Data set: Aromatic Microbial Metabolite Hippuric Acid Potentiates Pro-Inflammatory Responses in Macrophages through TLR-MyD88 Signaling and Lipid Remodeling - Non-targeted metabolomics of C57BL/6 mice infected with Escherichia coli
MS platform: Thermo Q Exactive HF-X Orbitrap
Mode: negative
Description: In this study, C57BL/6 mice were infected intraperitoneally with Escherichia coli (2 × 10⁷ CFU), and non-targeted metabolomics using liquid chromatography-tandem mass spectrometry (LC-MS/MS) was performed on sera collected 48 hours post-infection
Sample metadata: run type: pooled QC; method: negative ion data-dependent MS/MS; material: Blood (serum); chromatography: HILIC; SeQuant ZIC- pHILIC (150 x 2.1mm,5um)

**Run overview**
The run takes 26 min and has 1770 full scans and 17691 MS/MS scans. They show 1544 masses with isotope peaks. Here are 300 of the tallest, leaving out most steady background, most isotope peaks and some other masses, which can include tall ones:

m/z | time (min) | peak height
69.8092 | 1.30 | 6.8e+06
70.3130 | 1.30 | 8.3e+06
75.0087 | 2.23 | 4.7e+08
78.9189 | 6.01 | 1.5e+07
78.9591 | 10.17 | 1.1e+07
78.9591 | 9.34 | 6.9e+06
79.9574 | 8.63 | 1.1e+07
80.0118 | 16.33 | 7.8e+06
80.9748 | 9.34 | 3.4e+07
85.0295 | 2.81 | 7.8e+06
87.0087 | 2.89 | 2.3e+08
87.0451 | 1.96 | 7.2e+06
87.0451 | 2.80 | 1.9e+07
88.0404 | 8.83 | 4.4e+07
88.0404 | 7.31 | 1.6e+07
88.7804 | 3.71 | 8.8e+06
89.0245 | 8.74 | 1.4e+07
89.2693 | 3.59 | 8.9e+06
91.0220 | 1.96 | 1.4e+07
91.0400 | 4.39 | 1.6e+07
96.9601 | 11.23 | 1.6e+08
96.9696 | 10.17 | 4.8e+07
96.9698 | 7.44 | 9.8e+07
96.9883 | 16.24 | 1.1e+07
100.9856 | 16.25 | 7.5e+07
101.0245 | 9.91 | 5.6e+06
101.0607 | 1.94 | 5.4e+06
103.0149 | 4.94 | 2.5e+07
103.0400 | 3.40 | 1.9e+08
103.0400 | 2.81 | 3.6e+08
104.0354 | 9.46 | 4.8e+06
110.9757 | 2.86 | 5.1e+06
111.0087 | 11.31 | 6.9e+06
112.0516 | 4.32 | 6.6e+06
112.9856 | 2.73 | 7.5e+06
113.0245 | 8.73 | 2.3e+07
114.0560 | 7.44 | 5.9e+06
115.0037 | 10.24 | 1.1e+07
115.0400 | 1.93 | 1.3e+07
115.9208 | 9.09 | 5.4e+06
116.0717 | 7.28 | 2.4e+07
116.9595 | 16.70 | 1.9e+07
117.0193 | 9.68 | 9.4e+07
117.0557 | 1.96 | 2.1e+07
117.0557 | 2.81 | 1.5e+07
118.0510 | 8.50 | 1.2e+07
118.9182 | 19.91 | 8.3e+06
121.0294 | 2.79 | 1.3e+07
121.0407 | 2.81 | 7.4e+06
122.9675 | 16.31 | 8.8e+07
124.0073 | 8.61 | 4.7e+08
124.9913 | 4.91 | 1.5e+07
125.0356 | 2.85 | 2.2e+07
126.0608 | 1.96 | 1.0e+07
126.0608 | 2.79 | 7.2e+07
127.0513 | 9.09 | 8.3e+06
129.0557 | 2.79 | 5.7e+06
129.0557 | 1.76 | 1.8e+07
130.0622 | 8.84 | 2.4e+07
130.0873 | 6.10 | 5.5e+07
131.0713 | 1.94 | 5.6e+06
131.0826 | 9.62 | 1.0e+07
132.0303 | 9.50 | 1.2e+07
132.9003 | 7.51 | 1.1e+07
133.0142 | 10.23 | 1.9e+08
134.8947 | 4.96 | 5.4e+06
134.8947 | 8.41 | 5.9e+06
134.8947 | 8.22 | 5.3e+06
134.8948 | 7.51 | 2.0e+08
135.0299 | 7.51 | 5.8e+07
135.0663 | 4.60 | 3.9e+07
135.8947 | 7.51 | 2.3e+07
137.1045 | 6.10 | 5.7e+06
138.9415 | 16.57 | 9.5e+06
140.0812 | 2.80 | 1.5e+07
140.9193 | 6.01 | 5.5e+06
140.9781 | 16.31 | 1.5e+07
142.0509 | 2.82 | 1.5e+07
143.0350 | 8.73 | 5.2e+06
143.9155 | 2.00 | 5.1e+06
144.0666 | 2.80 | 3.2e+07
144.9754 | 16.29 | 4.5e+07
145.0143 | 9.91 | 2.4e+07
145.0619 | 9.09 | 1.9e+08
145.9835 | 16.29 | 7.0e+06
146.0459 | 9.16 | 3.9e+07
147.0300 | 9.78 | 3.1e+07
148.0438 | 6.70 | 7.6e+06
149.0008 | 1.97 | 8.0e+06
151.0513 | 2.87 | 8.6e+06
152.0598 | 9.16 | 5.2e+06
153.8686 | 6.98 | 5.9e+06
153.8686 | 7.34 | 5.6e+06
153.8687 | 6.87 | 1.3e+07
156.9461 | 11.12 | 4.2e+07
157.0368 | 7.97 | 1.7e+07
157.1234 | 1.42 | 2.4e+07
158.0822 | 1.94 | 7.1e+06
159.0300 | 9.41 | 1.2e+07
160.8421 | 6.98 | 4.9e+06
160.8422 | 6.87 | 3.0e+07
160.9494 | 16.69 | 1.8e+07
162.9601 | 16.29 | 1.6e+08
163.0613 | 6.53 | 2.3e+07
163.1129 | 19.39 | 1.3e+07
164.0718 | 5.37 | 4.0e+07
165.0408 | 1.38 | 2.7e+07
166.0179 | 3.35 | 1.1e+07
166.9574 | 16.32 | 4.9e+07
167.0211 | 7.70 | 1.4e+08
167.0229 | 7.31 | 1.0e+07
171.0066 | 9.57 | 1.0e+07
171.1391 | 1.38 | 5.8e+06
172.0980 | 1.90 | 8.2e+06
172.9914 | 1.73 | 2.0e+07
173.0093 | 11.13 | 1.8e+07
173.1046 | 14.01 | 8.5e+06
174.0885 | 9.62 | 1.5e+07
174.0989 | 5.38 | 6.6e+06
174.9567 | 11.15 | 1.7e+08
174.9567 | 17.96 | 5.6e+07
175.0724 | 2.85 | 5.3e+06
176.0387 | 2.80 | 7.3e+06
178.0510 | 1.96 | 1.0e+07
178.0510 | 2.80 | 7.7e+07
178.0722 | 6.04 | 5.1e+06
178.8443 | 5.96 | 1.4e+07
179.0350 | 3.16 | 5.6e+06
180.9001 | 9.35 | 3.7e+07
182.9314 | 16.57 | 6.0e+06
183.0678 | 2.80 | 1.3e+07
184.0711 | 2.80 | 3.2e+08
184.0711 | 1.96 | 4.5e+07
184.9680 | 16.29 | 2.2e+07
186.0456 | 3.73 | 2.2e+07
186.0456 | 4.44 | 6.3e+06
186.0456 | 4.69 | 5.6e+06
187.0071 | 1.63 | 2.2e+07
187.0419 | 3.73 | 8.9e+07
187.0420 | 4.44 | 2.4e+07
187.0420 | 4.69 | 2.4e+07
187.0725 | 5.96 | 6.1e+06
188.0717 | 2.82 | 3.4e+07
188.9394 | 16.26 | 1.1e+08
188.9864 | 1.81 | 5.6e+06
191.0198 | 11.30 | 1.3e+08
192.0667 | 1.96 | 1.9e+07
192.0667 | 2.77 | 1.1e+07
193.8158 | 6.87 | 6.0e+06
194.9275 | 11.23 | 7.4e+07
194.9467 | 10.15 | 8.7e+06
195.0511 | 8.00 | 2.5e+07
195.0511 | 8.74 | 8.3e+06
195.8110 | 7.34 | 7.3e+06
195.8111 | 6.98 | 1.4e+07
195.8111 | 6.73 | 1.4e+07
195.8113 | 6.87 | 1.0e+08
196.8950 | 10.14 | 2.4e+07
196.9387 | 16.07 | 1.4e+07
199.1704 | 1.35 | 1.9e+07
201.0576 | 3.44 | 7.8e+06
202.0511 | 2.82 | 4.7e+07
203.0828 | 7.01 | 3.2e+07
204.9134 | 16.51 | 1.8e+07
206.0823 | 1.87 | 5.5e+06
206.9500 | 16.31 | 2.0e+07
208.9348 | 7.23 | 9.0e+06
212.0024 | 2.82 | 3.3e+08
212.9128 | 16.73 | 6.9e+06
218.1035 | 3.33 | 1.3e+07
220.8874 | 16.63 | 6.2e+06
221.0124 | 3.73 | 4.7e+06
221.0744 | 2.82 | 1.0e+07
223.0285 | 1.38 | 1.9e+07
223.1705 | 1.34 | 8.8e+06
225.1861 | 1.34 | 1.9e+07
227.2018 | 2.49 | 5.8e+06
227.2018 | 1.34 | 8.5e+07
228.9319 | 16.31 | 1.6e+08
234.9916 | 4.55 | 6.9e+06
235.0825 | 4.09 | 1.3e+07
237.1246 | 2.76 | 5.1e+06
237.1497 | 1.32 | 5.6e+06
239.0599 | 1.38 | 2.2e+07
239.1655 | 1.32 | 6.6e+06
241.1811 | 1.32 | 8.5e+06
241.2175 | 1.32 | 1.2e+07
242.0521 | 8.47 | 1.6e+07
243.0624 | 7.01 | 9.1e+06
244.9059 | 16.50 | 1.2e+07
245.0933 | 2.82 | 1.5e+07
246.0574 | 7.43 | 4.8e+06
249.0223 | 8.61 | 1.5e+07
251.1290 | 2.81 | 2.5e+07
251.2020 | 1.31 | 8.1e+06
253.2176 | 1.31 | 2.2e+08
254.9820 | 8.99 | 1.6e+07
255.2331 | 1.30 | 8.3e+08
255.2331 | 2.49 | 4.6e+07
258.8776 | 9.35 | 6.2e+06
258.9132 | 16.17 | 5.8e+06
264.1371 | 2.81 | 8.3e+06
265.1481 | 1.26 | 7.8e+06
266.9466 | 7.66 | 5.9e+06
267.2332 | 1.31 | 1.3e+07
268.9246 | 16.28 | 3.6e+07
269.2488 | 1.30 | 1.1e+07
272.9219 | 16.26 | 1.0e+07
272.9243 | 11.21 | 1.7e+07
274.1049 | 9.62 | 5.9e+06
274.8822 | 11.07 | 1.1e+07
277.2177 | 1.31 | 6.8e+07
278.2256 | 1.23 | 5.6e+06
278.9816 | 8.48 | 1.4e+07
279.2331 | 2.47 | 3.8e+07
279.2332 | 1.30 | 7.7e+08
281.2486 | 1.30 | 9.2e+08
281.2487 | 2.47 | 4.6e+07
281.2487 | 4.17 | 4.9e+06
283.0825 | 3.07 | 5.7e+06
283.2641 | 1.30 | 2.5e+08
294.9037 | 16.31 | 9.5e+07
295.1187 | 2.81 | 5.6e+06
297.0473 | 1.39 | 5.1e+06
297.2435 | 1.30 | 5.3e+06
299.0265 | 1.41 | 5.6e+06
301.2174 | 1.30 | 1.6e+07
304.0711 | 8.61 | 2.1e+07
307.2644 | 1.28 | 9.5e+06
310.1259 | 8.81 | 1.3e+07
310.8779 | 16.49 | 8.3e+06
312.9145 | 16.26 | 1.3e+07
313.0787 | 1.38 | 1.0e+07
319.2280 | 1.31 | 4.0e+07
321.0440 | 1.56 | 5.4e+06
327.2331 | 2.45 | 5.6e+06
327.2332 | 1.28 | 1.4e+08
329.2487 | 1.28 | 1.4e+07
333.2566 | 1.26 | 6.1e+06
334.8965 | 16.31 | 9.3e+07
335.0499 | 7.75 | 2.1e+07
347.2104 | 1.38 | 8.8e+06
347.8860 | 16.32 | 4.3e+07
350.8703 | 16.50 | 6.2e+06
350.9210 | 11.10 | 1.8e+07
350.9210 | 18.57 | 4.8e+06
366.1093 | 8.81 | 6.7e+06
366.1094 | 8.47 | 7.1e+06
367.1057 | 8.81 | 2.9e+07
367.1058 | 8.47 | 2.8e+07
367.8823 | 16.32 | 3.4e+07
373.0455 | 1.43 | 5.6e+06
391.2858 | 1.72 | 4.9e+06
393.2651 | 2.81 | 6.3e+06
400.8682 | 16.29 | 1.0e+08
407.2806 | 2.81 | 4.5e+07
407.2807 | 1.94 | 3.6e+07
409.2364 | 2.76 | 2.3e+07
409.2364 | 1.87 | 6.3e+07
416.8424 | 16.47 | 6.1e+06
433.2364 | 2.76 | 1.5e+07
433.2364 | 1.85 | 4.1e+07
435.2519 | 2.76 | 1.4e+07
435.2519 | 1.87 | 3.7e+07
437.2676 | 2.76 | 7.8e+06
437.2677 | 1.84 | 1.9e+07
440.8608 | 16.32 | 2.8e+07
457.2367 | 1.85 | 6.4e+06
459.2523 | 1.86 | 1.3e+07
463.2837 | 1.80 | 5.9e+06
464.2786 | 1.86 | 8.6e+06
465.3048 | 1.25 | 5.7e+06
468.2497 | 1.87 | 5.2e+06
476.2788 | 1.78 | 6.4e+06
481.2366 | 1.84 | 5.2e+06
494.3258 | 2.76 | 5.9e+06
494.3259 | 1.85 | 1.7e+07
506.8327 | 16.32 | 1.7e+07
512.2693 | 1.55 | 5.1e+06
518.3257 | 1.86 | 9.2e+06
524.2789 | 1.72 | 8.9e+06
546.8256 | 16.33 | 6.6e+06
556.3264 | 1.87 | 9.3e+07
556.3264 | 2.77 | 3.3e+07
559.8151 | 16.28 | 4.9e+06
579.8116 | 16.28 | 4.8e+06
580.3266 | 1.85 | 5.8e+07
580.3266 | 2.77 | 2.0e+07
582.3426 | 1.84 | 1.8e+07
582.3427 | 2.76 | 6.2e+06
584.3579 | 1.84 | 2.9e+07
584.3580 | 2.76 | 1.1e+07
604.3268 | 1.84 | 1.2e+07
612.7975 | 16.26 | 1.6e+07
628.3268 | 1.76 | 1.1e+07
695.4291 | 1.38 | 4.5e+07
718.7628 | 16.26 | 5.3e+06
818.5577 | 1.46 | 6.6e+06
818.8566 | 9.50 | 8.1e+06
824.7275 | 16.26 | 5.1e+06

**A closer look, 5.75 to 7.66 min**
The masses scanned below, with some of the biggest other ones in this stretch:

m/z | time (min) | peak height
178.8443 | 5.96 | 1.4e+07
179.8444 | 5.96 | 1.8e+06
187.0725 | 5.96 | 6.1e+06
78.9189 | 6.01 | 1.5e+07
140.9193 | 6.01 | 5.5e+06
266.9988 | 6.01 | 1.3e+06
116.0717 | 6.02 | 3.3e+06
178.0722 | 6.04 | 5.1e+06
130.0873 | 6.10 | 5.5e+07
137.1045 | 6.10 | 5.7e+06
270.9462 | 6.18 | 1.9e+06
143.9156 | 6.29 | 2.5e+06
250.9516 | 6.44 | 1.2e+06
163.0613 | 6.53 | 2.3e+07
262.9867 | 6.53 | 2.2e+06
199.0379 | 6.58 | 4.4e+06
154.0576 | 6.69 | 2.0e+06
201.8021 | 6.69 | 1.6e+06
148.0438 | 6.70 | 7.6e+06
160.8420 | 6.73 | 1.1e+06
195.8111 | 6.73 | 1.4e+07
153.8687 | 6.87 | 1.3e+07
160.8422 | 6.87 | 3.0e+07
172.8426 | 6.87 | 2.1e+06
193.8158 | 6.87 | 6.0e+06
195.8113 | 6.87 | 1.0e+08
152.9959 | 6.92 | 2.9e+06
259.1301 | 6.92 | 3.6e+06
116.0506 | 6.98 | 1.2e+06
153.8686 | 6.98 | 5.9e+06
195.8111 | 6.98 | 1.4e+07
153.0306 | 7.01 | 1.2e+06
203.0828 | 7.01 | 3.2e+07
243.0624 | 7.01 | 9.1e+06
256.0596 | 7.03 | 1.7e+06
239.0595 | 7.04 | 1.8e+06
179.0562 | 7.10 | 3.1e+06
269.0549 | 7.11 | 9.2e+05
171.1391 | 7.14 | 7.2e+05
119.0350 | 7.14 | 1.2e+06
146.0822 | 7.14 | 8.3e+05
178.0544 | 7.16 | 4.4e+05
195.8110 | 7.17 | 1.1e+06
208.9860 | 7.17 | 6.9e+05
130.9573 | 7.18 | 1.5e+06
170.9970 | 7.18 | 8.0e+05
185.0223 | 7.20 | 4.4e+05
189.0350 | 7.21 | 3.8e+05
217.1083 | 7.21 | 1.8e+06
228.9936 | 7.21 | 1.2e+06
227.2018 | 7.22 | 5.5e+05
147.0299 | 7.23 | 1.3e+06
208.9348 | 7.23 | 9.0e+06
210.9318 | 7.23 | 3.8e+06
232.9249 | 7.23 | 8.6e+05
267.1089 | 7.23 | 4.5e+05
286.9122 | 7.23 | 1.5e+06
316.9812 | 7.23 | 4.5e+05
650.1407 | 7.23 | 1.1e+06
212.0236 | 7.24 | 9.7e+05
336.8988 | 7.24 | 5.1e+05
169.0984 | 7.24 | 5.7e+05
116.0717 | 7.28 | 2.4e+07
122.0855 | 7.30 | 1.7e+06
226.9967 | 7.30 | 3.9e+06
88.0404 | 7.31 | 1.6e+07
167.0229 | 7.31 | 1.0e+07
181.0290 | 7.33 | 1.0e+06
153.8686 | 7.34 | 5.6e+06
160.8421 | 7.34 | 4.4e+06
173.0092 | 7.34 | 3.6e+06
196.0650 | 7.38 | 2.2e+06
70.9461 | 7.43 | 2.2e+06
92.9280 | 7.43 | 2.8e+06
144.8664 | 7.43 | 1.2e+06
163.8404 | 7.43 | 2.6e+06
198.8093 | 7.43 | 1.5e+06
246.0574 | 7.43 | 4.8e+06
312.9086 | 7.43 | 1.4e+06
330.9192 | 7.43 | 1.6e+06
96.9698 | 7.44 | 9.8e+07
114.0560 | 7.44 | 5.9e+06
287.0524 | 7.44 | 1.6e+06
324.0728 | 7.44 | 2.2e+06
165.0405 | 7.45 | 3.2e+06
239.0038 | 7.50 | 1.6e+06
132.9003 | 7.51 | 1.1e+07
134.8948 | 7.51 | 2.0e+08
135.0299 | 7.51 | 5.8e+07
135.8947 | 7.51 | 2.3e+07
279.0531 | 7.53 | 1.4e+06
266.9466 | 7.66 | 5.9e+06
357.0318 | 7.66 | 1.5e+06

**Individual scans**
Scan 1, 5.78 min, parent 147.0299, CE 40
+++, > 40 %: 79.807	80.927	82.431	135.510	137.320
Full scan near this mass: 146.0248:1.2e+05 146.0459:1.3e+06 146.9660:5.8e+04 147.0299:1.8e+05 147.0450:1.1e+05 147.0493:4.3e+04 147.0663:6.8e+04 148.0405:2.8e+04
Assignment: Composition C5H7O5-; not identified further. This ion alone may not settle the call. Some main peaks are unassigned, so the spectrum may be mixed. The spectrum may be mixed.

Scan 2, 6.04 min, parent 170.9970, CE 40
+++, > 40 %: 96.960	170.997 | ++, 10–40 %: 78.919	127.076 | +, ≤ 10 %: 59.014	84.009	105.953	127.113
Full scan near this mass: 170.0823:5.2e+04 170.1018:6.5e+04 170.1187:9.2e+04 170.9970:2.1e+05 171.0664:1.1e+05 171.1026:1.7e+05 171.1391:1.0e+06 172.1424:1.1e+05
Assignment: Composition C3H7O6S-; not identified further. (p = 0.91). Class: Organic sulfuric acids and derivatives.
Assigned peaks: 170.997 C3H7O6S- (precursor); 96.960 HO4S-; 59.014 C2H3O2-

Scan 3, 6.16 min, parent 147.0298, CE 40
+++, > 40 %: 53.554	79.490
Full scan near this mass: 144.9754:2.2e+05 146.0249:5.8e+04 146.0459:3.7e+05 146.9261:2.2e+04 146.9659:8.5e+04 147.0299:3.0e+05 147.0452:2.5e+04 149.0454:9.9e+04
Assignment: Tentative composition C5H7O5-. This ion alone may not settle the call. Some main peaks are unassigned, so the spectrum may be mixed.

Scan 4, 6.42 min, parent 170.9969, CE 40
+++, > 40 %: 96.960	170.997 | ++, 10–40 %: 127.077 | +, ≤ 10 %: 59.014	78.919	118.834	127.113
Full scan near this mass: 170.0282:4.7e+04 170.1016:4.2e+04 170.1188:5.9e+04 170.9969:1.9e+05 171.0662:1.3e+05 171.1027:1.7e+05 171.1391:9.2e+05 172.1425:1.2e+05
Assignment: Composition C3H7O6S-; not identified further. (p = 0.91). Class: Organic sulfuric acids and derivatives.
Assigned peaks: 170.997 C3H7O6S- (precursor); 96.960 HO4S-; 59.014 C2H3O2-

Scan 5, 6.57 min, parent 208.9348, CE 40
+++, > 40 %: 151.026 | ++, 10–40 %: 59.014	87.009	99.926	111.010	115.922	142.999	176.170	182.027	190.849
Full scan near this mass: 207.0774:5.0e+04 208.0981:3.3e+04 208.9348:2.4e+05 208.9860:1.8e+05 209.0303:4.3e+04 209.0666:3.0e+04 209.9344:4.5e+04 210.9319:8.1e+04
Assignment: No annotation. The spectrum may be mixed.

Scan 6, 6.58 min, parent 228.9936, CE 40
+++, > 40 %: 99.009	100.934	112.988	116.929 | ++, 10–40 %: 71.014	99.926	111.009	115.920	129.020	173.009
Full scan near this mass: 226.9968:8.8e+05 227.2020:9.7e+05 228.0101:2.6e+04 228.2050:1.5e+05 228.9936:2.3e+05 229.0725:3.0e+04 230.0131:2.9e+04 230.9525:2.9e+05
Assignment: Likely inorganic or metal-containing ion. (p = 0.80)

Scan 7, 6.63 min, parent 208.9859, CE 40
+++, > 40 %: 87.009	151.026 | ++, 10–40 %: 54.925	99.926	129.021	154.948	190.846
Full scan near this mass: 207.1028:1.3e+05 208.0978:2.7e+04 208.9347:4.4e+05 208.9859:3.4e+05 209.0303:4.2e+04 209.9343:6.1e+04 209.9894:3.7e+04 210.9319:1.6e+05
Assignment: Tentative composition C6H6ClO6-. This ion alone may not settle the call. Some main peaks are unassigned, so the spectrum may be mixed. The spectrum may be mixed.

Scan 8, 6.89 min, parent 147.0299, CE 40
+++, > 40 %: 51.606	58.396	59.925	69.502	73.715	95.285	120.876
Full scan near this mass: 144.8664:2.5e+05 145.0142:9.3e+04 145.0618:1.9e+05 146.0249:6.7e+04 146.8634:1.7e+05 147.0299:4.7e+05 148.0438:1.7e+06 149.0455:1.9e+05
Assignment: Tentative composition C5H7O5-. This scan alone may not settle the call. Some main peaks are unassigned, so the spectrum may be mixed.

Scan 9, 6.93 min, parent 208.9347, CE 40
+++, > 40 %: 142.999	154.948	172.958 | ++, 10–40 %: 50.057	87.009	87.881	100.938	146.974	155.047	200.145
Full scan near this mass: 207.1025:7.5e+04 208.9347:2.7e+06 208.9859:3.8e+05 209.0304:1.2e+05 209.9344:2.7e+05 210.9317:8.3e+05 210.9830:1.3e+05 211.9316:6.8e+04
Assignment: Mass differences fit HCl to 172.958.

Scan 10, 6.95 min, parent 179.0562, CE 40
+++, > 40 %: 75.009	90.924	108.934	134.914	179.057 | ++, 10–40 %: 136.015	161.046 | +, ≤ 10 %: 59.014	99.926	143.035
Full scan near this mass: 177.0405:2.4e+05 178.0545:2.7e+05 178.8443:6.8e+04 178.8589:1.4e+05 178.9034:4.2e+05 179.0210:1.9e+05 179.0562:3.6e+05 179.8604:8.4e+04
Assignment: Composition C6H11O6-; not identified further. The spectrum may be mixed.

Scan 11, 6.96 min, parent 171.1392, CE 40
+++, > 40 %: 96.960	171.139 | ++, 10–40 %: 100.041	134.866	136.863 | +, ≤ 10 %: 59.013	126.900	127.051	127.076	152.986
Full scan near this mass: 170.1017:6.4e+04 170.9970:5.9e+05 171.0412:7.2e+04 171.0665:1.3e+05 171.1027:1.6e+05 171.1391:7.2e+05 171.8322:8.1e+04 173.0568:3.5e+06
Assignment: C10H19O2-; most likely C10H20O2 as [M-H]-. No structure assigned. The spectrum may be mixed.

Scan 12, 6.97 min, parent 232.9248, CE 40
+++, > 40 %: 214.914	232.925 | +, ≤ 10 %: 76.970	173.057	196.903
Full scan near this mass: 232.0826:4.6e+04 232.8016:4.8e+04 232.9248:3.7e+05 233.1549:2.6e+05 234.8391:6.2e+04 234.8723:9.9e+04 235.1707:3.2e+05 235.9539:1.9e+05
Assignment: Likely inorganic or metal-containing ion. This scan alone may not settle the call. (p = 0.78)

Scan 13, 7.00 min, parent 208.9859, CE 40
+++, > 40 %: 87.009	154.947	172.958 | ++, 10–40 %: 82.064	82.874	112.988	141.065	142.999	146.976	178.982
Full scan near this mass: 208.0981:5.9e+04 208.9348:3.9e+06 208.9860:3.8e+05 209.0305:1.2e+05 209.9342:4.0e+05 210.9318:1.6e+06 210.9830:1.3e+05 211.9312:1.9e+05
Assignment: Tentative composition C6H6ClO6-. This ion alone may not settle the call. Some main peaks are unassigned, so the spectrum may be mixed. The spectrum may be mixed.

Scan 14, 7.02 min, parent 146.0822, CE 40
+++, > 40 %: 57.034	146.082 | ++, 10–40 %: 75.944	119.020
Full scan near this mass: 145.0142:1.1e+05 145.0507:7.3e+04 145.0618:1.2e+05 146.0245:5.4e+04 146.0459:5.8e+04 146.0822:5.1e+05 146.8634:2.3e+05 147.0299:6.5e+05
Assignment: C6H12NO3-; most likely C6H13NO3 as [M-H]-. No structure assigned.

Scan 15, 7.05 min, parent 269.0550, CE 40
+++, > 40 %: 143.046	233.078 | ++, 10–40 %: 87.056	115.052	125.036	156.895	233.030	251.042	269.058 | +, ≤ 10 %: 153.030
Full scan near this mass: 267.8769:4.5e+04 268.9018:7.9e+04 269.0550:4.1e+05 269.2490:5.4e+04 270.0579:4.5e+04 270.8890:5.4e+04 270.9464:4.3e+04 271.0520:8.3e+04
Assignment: C8H14ClN2O6-; most likely C8H14N2O6 as [M+Cl]-. No structure assigned. (p = 0.92).
Candidates for C8H14N2O6 [M+Cl]-, with the chance of each: O=CNCC(=O)NC1OC(CO)C(O)C1O (0.25); O=CNCC(=O)NC1OCC(O)C(O)C1O (in silico) (0.10); NC(=O)CN(C=O)C1OC(CO)C(O)C1O (0.06); not listed (0.59)
Assigned peaks: 233.078 C8H13N2O6-; 153.030 C6H5N2O3-; 143.046 C5H7N2O3-; 125.036 C5H5N2O2-; 115.052 C4H7N2O2-; 87.056 C3H7N2O-

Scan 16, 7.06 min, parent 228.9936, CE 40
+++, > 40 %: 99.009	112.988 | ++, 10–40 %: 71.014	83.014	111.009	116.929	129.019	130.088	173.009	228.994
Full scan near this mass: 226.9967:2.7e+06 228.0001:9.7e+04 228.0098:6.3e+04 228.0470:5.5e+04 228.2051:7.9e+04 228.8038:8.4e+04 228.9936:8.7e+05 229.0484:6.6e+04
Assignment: Tentative composition C6H8ClO7-. What was isolated is the M+2 isotope of that ion. (p = 0.76)

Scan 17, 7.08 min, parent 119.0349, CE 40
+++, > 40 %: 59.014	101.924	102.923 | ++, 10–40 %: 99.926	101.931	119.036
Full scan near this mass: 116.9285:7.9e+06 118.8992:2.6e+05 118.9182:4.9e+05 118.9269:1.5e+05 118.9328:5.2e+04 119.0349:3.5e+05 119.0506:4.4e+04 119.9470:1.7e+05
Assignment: Likely inorganic or metal-containing ion. (p = 0.80) The spectrum may be mixed.

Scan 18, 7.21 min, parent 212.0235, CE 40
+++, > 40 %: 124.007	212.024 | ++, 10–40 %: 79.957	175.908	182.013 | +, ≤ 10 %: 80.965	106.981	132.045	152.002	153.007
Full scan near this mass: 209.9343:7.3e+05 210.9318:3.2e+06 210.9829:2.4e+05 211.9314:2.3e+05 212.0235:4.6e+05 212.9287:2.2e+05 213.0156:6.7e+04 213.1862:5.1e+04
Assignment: Composition C5H10NO6S-; not identified further. (p = 1.00). Class: Organic sulfonic acids and derivatives.
Assigned peaks: 212.024 C5H10NO6S- (precursor); 182.013 C4H8NO5S-; 152.002 C3H6NO4S-; 124.007 C2H6NO3S-; 106.981 C2H3O3S-; 80.965 HO3S-

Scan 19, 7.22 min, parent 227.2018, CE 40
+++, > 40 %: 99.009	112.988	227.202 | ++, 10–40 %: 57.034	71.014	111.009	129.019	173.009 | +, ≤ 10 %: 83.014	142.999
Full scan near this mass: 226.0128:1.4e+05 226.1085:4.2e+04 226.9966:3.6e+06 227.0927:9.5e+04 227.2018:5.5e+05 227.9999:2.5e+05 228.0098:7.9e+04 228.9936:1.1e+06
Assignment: C14H27O2-; most likely C14H28O2 as [M-H]-. No structure assigned. Some main peaks are unassigned, so the spectrum may be mixed. The spectrum may be mixed.

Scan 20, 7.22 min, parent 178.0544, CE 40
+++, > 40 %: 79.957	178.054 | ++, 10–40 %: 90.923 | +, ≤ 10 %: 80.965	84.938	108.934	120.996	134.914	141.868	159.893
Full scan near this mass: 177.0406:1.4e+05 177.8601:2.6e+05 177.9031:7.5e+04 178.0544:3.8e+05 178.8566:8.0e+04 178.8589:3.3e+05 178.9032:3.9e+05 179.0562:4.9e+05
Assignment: Not annotated.

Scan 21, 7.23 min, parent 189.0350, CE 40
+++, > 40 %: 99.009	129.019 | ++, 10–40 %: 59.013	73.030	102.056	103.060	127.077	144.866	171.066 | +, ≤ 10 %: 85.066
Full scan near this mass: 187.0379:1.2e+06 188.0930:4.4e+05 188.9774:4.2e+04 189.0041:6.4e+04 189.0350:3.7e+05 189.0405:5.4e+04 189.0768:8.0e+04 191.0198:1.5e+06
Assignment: No annotation.

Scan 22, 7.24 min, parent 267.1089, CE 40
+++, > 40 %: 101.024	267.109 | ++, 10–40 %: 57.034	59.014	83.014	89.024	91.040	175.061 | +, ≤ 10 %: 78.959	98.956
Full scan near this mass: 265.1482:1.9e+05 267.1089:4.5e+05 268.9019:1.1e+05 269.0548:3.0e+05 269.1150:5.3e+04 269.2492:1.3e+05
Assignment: Composition C10H19O8-; not identified further. (p = 1.00).
Assigned peaks: 267.109 C10H19O8- (precursor); 175.061 C7H11O5-; 101.024 C4H5O3-; 91.040 C3H7O3-; 89.024 C3H5O3-; 83.014 C4H3O2-; 59.014 C2H3O2-; 57.034 C3H5O-

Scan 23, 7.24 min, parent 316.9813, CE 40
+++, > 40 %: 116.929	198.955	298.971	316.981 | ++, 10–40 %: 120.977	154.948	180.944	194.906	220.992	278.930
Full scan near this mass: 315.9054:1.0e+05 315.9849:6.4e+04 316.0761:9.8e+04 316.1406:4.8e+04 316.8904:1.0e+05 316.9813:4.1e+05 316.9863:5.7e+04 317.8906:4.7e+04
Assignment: Likely inorganic or metal-containing ion. (p = 0.80)

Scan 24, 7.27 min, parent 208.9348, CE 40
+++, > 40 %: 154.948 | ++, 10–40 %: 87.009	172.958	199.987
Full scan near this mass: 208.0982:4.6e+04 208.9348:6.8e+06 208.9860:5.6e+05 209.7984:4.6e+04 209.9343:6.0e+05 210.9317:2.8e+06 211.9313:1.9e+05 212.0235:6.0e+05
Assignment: Likely inorganic or metal-containing ion. (p = 0.65)

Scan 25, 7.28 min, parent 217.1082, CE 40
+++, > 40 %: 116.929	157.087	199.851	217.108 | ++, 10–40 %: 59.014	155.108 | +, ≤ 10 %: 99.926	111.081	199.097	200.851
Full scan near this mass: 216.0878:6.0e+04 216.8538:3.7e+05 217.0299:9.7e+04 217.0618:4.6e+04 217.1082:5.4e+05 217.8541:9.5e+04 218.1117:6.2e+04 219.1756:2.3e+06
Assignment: Composition C10H17O5-; not identified further. The spectrum may be mixed.

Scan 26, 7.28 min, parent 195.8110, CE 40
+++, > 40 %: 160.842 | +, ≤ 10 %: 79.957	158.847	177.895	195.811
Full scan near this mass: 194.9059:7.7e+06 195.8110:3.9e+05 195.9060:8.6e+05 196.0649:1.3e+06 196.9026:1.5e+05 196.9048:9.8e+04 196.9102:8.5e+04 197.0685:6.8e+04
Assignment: Likely inorganic or metal-containing ion. This scan alone may not settle the call. (p = 0.78) The spectrum may be mixed.

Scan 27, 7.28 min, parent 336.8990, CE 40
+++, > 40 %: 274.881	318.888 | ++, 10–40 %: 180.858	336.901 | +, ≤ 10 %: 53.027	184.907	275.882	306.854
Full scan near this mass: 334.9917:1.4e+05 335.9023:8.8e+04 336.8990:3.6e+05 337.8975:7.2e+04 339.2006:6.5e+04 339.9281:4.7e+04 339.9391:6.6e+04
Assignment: Likely inorganic or metal-containing ion. This scan alone may not settle the call. (p = 0.78)

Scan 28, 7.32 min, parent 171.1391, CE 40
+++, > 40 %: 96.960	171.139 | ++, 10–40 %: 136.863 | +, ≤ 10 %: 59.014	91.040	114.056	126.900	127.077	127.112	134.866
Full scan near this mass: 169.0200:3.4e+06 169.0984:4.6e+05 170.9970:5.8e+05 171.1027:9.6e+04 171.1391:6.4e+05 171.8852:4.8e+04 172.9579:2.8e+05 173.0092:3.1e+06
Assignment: C10H19O2-; most likely C10H20O2 as [M-H]-. No structure assigned. The spectrum may be mixed.

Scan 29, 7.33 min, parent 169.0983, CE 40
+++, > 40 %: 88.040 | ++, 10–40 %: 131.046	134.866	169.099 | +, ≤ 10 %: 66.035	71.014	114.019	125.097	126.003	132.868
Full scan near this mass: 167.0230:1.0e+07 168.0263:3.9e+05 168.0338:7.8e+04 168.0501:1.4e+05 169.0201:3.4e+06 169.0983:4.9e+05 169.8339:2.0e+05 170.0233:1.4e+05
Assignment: Tentative composition C8H13N2O2-. This spectrum alone may not be enough to confirm it. (p = 0.83) The spectrum may be mixed.
Assigned peaks: 169.099 C8H13N2O2- (precursor); 88.040 C3H6NO2-

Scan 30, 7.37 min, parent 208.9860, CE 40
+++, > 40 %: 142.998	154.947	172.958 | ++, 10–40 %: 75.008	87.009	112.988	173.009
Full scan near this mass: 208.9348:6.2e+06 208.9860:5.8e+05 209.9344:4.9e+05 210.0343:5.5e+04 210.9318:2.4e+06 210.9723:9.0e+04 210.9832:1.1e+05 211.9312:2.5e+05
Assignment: Composition C6H6ClO6-; not identified further. This ion alone may not settle the call. Some main peaks are unassigned, so the spectrum may be mixed. The spectrum may be mixed.

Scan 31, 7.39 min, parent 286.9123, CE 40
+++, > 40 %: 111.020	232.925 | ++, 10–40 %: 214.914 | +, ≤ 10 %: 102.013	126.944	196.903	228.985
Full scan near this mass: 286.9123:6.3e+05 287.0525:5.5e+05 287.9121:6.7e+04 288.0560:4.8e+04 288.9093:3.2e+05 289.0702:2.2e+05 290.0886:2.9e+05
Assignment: Likely inorganic or metal-containing ion. (p = 0.65)

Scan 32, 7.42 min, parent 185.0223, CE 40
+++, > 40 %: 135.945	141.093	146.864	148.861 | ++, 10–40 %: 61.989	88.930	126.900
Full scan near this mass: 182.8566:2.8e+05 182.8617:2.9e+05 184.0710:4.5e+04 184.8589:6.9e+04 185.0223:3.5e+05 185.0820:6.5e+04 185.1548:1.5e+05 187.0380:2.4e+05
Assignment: Likely inorganic or metal-containing ion. (p = 0.80)

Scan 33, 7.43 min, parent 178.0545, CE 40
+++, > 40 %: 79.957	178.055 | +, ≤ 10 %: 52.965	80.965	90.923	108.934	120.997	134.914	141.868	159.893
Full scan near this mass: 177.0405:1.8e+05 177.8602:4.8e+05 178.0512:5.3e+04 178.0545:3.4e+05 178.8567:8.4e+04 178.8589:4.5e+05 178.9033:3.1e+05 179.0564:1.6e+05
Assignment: No confident match or formula. The spectrum may be mixed.

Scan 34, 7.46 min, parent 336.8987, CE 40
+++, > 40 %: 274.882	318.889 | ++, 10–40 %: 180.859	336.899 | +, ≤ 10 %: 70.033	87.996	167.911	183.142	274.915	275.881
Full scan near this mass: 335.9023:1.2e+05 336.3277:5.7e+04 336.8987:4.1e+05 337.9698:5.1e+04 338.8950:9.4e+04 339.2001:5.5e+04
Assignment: Likely inorganic or metal-containing ion. (p = 0.80)

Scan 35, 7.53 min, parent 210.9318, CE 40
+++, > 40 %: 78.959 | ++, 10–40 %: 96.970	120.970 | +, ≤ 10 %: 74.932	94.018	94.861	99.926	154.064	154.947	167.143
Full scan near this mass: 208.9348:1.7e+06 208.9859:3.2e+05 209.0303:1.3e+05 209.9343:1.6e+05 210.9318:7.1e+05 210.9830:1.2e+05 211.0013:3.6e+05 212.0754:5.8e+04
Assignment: Likely inorganic or metal-containing ion. (p = 0.80)

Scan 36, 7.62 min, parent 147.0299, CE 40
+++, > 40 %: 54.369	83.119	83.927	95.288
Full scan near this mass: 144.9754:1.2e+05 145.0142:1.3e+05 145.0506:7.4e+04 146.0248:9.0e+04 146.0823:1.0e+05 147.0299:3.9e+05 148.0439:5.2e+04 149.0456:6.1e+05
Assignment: Tentative composition C5H7O5-. This scan alone may not settle the call. Some main peaks are unassigned, so the spectrum may be mixed.

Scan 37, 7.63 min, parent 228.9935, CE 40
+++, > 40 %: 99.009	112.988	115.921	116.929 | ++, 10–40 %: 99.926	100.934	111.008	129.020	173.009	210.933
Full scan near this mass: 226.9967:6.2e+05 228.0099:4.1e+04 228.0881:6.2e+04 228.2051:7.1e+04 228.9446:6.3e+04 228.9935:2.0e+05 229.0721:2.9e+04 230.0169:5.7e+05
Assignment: Likely inorganic or metal-containing ion. (p = 0.80)

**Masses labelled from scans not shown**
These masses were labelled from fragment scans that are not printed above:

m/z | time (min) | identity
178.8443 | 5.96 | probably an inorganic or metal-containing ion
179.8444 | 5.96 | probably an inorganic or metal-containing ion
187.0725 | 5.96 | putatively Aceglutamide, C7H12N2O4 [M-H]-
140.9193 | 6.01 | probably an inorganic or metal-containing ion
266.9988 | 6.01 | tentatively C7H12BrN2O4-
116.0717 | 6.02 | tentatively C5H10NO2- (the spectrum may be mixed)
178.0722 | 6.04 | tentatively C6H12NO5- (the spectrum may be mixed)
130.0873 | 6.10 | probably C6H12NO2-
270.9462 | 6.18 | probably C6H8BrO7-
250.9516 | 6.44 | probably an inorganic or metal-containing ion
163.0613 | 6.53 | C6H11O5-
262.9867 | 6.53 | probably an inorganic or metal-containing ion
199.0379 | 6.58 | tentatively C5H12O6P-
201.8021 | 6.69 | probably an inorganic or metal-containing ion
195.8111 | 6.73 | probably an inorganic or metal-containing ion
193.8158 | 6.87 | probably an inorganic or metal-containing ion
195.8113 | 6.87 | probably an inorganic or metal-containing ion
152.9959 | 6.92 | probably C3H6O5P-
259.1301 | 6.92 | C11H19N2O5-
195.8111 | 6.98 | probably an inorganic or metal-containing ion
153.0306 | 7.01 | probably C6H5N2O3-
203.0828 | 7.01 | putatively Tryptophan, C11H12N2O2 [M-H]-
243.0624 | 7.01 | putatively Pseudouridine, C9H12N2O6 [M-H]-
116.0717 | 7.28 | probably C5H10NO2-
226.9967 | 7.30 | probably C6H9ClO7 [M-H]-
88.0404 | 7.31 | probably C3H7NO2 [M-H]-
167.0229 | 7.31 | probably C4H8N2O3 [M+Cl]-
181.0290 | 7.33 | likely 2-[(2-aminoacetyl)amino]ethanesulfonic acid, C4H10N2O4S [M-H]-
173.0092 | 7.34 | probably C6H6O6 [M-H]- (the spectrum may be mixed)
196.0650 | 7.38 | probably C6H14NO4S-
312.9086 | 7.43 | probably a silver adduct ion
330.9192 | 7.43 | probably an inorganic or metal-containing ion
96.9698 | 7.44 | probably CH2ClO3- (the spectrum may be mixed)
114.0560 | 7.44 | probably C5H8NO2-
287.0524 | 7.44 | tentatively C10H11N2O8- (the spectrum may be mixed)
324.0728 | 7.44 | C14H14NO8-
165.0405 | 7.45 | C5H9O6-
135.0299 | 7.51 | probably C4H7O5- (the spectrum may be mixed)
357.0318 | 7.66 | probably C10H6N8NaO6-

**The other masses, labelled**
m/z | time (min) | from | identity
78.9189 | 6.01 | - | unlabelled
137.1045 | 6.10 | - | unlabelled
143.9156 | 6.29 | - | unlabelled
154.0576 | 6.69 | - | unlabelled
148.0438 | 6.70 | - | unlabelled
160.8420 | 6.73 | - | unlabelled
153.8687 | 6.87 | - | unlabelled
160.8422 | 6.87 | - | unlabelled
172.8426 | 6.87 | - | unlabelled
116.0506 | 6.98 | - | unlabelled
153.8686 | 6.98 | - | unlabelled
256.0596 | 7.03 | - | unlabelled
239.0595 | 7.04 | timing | probably [M+Cl]- of the molecule that gives 203.0828 (putatively Tryptophan)
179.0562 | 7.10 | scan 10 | probably C6H11O6- (the spectrum may be mixed)
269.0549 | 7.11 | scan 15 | probably C8H14N2O6 [M+Cl]-
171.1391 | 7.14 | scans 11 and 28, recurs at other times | probably C10H20O2 [M-H]- (the spectrum may be mixed) (perhaps background, or a peak's tail)
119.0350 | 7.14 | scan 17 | probably an inorganic or metal-containing ion
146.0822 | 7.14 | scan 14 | probably C6H13NO3 [M-H]-
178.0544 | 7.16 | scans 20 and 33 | unlabelled
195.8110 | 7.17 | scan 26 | probably an inorganic or metal-containing ion
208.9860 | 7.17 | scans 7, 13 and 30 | tentatively C6H6ClO6- (the spectrum may be mixed)
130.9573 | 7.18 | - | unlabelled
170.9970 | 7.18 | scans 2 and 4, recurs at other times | C3H7O6S- (perhaps background, or a peak's tail)
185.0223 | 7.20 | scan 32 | probably an inorganic or metal-containing ion
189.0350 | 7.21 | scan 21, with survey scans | probably an isotope peak of 187.0380
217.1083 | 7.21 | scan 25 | probably C10H17O5- (the spectrum may be mixed)
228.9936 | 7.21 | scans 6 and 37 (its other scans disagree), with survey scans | probably an isotope peak of 226.9967
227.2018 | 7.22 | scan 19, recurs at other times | probably C14H28O2 [M-H]- (the spectrum may be mixed) (perhaps background, or a peak's tail)
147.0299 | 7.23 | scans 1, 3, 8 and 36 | probably C5H7O5- (the spectrum may be mixed)
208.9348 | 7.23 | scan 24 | probably an inorganic or metal-containing ion
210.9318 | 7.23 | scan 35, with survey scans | probably an isotope peak of 208.9348
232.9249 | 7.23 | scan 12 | probably an inorganic or metal-containing ion
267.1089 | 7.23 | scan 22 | C10H19O8-
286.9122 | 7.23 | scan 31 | probably an inorganic or metal-containing ion
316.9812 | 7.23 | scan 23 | probably an inorganic or metal-containing ion
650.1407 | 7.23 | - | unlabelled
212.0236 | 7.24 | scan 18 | C5H10NO6S-
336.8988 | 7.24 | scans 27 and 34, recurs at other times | probably an inorganic or metal-containing ion (perhaps background, or a peak's tail)
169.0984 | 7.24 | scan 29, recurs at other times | tentatively C8H13N2O2- (the spectrum may be mixed) (perhaps background, or a peak's tail)
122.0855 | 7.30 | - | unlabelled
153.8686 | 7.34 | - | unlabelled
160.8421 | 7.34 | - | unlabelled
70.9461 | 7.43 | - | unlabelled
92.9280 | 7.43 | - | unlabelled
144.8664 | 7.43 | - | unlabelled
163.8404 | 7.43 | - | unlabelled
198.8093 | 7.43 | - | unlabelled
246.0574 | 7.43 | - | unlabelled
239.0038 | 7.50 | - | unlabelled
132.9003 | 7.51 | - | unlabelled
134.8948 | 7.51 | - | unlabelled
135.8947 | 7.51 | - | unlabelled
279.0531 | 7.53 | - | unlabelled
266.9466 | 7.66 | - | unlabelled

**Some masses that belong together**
- At 7.01 min, 2 masses probably come from one molecule, putatively Tryptophan (C11H12N2O2): 203.0828 [M-H]- and 239.0595 [M+Cl]-.